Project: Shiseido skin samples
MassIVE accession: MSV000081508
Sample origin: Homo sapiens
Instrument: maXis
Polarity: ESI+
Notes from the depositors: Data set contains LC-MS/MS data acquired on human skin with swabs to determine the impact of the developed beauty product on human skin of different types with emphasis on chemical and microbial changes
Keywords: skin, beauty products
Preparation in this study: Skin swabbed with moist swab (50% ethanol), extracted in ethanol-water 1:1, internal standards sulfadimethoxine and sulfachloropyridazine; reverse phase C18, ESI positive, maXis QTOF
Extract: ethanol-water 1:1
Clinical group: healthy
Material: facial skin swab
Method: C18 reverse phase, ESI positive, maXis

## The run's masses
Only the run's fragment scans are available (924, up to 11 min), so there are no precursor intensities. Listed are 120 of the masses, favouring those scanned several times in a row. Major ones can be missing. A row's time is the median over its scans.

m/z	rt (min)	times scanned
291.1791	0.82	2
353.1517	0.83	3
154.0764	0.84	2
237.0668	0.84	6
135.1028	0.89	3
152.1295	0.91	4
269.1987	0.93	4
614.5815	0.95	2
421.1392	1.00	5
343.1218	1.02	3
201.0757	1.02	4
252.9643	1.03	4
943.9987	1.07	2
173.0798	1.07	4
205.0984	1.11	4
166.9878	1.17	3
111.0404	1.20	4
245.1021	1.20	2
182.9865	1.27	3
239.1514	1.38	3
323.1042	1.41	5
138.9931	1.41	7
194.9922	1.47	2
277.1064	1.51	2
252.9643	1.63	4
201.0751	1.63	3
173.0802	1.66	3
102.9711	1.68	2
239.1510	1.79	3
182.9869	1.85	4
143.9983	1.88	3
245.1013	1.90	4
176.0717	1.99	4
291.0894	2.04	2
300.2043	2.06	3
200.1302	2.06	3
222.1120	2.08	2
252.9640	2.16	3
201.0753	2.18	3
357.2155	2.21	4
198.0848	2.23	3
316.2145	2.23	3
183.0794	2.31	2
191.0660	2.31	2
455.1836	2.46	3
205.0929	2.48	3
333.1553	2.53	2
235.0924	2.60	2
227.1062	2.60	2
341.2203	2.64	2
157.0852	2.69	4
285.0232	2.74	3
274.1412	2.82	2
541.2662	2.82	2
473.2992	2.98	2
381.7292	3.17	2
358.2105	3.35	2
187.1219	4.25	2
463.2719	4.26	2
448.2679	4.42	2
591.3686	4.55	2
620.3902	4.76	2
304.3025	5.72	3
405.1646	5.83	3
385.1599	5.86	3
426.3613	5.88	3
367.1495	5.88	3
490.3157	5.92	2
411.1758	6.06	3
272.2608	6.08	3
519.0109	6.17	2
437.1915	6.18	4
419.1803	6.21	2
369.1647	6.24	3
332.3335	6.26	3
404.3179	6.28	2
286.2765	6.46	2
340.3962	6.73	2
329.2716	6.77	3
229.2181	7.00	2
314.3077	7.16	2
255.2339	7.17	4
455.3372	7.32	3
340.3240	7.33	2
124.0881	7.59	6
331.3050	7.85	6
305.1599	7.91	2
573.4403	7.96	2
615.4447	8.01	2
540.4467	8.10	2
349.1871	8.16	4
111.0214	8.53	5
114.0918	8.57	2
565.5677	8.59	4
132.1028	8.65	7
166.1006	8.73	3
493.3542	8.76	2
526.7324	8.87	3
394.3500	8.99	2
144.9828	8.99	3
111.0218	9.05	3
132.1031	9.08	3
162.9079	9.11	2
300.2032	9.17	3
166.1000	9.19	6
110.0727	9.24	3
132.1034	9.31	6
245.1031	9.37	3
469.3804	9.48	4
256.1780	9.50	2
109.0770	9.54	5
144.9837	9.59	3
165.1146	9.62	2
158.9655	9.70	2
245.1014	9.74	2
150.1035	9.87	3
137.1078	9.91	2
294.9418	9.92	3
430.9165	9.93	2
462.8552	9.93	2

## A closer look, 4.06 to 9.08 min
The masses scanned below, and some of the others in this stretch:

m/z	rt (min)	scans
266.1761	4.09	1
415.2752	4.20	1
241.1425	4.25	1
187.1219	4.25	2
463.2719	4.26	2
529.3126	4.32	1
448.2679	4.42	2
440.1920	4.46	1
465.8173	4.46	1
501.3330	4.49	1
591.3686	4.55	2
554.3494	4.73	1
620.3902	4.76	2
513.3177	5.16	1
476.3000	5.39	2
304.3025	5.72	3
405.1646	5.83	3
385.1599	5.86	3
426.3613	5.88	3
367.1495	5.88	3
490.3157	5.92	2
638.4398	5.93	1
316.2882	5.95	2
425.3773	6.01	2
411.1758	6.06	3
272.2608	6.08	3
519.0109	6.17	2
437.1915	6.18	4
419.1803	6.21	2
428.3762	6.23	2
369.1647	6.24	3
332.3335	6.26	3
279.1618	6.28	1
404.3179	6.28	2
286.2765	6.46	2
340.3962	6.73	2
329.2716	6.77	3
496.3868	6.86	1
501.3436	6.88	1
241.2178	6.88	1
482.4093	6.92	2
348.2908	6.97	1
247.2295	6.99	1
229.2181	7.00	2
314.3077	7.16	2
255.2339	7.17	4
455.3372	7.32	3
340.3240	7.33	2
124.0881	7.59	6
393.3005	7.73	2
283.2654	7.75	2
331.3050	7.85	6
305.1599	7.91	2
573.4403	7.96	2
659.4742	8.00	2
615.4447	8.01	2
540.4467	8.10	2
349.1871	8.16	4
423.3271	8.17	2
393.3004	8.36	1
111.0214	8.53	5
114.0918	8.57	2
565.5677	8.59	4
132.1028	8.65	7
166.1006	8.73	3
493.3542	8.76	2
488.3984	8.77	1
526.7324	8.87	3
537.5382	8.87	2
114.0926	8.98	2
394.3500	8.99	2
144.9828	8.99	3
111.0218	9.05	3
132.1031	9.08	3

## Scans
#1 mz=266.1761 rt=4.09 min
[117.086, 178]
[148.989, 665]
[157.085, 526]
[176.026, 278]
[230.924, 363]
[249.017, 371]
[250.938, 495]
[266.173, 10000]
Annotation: The ion is C13H25NNaO3+. This ion alone may not settle the call.

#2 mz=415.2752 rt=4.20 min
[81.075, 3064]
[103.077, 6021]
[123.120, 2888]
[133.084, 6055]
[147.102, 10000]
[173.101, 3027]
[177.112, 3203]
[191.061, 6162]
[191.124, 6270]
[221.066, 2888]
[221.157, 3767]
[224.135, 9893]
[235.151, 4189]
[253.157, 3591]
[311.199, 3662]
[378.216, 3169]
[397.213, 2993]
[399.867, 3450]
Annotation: Small ions: 103.077 C5H11O2+.

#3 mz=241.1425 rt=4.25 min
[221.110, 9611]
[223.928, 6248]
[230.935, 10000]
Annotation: The ion is C11H22NaO4+. This ion alone may not settle the call.

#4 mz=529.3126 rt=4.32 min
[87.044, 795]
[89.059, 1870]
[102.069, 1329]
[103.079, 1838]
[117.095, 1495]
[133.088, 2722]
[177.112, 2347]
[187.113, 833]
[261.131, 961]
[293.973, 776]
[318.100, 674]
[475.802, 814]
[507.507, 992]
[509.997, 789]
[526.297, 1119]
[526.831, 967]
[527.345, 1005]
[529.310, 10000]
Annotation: Small ions: 89.059 C4H9O2+, 87.044 C4H7O2+.

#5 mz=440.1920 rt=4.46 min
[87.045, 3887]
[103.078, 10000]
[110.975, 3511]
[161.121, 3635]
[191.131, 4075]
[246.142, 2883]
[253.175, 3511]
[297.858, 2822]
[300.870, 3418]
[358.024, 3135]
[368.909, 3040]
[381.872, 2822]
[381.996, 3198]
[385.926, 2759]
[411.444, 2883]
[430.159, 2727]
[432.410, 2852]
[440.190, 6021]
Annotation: Small ions: 87.045 C4H7O2+.

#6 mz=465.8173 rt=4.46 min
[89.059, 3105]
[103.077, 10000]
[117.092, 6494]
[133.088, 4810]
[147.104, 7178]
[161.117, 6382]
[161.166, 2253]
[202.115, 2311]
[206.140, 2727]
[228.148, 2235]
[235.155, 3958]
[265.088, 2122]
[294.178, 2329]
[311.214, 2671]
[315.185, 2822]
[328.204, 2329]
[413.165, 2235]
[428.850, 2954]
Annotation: Small ions: 161.166 C8H21N2O+, 89.059 C4H9O2+.

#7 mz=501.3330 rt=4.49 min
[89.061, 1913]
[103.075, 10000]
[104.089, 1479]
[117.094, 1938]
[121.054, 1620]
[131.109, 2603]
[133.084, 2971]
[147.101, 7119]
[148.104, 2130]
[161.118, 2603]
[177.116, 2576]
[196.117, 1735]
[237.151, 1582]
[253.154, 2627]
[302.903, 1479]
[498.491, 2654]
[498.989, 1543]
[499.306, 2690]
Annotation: Small ions: 89.061 C4H9O2+.

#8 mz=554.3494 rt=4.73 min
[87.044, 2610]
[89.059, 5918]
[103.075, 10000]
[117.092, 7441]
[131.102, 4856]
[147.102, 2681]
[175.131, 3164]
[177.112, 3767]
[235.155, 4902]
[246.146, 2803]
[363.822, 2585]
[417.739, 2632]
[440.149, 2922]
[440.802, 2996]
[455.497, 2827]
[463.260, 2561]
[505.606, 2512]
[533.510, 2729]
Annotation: Small ions: 89.059 C4H9O2+, 87.044 C4H7O2+.

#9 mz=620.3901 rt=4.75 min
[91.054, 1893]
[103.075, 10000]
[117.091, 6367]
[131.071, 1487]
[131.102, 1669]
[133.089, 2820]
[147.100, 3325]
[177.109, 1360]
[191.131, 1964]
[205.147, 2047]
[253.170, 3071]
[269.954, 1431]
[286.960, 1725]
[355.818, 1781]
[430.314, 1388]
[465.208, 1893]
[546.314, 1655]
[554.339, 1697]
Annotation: Tentative formulas, best first: C31H59NO9P+, score 0.17.

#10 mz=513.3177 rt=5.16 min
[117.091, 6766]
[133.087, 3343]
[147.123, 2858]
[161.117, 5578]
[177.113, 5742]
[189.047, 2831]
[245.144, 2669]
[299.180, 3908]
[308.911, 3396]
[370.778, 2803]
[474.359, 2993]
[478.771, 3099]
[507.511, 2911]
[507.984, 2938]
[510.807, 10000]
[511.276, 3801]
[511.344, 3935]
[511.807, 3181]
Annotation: Small ions: 147.123 C5H15N4O+.

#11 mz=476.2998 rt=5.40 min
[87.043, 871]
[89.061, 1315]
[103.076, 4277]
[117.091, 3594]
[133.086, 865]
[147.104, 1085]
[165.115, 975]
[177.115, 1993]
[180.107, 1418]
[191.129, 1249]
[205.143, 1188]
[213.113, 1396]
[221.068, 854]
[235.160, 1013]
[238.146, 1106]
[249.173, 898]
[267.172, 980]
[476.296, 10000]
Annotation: Small ions: 89.061 C4H9O2+, 87.043 C4H7O2+.

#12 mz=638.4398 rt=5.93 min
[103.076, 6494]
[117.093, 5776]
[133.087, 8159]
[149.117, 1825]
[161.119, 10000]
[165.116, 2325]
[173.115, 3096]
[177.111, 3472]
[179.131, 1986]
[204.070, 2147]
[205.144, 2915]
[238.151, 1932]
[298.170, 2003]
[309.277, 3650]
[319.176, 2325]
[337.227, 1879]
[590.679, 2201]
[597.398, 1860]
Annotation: Small ions: 149.117 C7H17O3+.

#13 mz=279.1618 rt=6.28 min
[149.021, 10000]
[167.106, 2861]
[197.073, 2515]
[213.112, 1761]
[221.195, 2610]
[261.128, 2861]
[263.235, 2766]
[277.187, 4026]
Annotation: The ion is C16H23O4+. This scan alone may not settle the call. Some main peaks are unassigned, so the spectrum may be mixed.

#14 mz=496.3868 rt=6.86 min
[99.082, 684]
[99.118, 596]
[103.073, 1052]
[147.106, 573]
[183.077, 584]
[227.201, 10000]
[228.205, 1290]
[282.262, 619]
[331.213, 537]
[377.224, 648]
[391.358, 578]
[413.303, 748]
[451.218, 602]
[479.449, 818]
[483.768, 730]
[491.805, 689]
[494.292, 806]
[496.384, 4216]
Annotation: [M+NH4]+ of C25H50O8; probably CCCCCCCCCCCC(=O)OCCOCCOCCOCCOCCOCCOC or a near isomer. This scan alone may not settle the call. Confidence 0.71.
Peak assignments: 99.082 C6H11O+ | 99.118 C7H15+ | 227.201 C14H27O2+ | 496.384 C25H54NO8+ precursor

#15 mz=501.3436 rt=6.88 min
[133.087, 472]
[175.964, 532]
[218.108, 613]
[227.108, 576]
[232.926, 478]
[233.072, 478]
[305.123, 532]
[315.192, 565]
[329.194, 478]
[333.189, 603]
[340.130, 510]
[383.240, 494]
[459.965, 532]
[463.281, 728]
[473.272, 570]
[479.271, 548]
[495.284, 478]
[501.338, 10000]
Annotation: Appears at about the same time as scan 14, and the two masses fit one molecule, C25H50O8, as [M+NH4]+ there and [M+Na]+ here. The ion is then C25H50NaO8+.

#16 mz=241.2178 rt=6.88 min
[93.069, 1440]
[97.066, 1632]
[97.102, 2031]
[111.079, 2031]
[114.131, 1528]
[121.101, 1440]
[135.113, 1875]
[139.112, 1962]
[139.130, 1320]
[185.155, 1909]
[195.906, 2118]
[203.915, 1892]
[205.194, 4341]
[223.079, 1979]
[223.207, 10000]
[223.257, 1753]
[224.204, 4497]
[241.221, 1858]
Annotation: Ion C15H29O2+, likely [M+H]+ of C15H28O2; structure open. Confidence 0.83.
Peak assignments: 93.069 C7H9+ | 97.066 C6H9O+ | 97.102 C7H13+ | 111.079 C7H11O+ | 121.101 C9H13+ | 139.112 C9H15O+ | 185.155 C11H21O2+ | 205.194 C15H25+ | 223.207 C15H27O+
Structure candidates for C15H28O2 [M+H]+, most likely first: 10-hexyloxecan-2-one, CCCCCCC1CCCCCCCC(=O)O1 (0.10) | something else (0.90)

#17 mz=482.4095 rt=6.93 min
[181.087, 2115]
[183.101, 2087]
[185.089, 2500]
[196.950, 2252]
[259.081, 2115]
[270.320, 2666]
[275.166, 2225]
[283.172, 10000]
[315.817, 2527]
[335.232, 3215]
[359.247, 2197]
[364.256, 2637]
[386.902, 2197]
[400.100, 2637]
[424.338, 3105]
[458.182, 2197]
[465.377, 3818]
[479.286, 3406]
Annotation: Best ion formula, uncertain: C25H56NO7+. This scan alone may not settle the call. Some main peaks are unassigned, so the spectrum may be mixed.

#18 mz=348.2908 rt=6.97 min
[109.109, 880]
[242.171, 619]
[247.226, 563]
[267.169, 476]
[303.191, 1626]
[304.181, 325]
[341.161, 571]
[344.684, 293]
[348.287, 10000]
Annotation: Best ion formula, uncertain: C22H38NO2+.

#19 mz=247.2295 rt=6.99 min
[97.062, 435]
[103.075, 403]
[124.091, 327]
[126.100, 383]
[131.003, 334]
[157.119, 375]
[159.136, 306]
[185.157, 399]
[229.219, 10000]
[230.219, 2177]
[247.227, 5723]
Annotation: Best ion formula, uncertain: C14H31O3+. This ion alone may not settle the call. Confidence 0.51.
Peak assignments: 103.075 C5H11O2+ | 229.219 C14H29O2+ | 247.227 C14H31O3+ precursor

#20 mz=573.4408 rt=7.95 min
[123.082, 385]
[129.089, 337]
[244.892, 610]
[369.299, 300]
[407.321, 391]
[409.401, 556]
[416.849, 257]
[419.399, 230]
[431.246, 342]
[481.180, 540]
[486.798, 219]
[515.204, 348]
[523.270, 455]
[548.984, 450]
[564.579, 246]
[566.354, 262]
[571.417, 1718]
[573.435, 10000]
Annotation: Best ion formula, uncertain: C30H62NaO8+. This ion alone may not settle the call.

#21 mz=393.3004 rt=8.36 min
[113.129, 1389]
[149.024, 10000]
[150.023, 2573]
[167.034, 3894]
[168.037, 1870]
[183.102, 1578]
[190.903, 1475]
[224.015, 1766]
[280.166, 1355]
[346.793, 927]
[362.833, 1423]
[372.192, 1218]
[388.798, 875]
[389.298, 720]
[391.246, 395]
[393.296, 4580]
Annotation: Best ion formula, uncertain: C22H42NaO4+. This scan alone may not settle the call.

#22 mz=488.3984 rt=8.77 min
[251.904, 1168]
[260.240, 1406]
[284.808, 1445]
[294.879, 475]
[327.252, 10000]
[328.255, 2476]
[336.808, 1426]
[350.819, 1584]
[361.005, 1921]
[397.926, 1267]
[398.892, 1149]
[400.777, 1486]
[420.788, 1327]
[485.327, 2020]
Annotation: Best ion formula, uncertain: C27H54NO6+.

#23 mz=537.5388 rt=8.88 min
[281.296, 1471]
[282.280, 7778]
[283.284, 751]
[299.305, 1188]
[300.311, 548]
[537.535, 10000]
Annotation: [M+H]+ of C34H68N2O2; a weak lead is N-[2-(hexadecanoylamino)ethyl]hexadecanamide, CCCCCCCCCCCCCCCC(=O)NCCNC(=O)CCCCCCCCCCCCCCC or something close to it. Confidence 0.67. Likely class: Fatty Acyls.
Peak assignments: 281.296 C18H37N2+ | 282.280 C18H36NO+ | 299.305 C18H39N2O+ | 537.535 C34H69N2O2+ precursor

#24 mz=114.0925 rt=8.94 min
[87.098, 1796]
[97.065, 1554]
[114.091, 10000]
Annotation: Best ion formula, uncertain: C6H12NO+. This ion alone may not settle the call.

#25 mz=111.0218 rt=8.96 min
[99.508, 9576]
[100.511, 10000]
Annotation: Best ion formula, uncertain: C2H8O3P+. This scan alone may not settle the call.

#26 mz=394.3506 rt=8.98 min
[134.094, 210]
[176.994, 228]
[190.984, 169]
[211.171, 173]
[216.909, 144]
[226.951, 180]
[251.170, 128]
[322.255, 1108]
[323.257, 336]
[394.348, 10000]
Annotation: Best ion formula, uncertain: C28H44N+. This scan alone may not settle the call.

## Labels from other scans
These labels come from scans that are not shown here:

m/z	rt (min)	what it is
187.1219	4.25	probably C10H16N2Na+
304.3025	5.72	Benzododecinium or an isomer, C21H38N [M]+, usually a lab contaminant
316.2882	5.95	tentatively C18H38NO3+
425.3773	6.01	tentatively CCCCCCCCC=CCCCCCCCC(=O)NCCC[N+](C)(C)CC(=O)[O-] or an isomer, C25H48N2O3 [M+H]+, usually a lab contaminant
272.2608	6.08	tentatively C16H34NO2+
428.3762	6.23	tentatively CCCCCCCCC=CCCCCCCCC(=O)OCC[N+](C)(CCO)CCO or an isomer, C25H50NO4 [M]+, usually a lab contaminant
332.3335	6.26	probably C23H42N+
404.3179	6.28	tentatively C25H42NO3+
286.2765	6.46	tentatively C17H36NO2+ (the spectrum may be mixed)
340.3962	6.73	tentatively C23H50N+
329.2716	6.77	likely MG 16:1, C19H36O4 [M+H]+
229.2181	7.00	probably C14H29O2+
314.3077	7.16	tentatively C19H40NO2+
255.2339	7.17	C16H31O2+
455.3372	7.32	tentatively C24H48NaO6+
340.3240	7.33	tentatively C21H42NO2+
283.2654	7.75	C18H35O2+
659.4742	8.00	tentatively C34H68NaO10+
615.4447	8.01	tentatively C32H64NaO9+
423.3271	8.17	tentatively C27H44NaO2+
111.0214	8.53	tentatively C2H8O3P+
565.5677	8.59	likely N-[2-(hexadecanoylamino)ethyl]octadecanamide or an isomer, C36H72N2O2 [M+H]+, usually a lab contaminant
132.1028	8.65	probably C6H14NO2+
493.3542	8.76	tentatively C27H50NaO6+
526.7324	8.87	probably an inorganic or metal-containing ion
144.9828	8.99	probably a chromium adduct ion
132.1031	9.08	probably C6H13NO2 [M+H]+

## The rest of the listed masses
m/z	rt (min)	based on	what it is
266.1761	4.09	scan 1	probably C13H25NNaO3+
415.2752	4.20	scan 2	no label
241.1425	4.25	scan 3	probably C11H22NaO4+
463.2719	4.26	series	likely an ethoxylated polymer, one of a series with steps of C2H4O
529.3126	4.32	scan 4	no label
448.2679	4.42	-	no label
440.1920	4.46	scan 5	no label
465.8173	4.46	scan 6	no label
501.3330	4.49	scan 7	no label
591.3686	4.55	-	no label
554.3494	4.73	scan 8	no label
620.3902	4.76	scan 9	no label
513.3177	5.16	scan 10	no label
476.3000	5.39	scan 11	no label
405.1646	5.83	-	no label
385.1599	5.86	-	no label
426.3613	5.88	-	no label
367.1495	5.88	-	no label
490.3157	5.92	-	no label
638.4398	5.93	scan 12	no label
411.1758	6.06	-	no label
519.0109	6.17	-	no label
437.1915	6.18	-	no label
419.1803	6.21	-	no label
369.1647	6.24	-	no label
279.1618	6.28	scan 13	probably C16H23O4+ (the spectrum may be mixed)
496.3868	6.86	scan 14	likely CCCCCCCCCCCC(=O)OCCOCCOCCOCCOCCOCCOC or an isomer, C25H50O8 [M+NH4]+, usually a lab contaminant
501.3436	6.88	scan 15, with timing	probably [M+Na]+ of the molecule that gives 496.3868 (likely CCCCCCCCCCCC(=O)OCCOCCOCCOCCOCCOCCOC or an isomer), usually a lab contaminant
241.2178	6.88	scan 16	probably C15H28O2 [M+H]+
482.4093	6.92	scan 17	tentatively C25H56NO7+ (the spectrum may be mixed)
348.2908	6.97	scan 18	tentatively C22H38NO2+
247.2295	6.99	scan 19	tentatively C14H31O3+
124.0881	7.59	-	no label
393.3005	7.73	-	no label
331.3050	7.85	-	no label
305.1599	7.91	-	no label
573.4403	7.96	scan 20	tentatively C30H62NaO8+
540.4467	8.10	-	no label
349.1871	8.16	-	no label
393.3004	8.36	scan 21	tentatively C22H42NaO4+
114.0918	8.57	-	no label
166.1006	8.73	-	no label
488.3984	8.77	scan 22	tentatively C27H54NO6+
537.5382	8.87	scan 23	tentatively N-[2-(hexadecanoylamino)ethyl]hexadecanamide or an isomer, C34H68N2O2 [M+H]+, usually a lab contaminant
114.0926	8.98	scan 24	tentatively C6H12NO+
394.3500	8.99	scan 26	tentatively C28H44N+
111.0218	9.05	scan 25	tentatively C2H8O3P+

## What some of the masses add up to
- At 6.86 min, 2 masses probably come from one molecule, likely CCCCCCCCCCCC(=O)OCCOCCOCCOCCOCCOCCOC or an isomer (C25H50O8), usually a lab contaminant: 496.3868 [M+NH4]+ and 501.3436 [M+Na]+.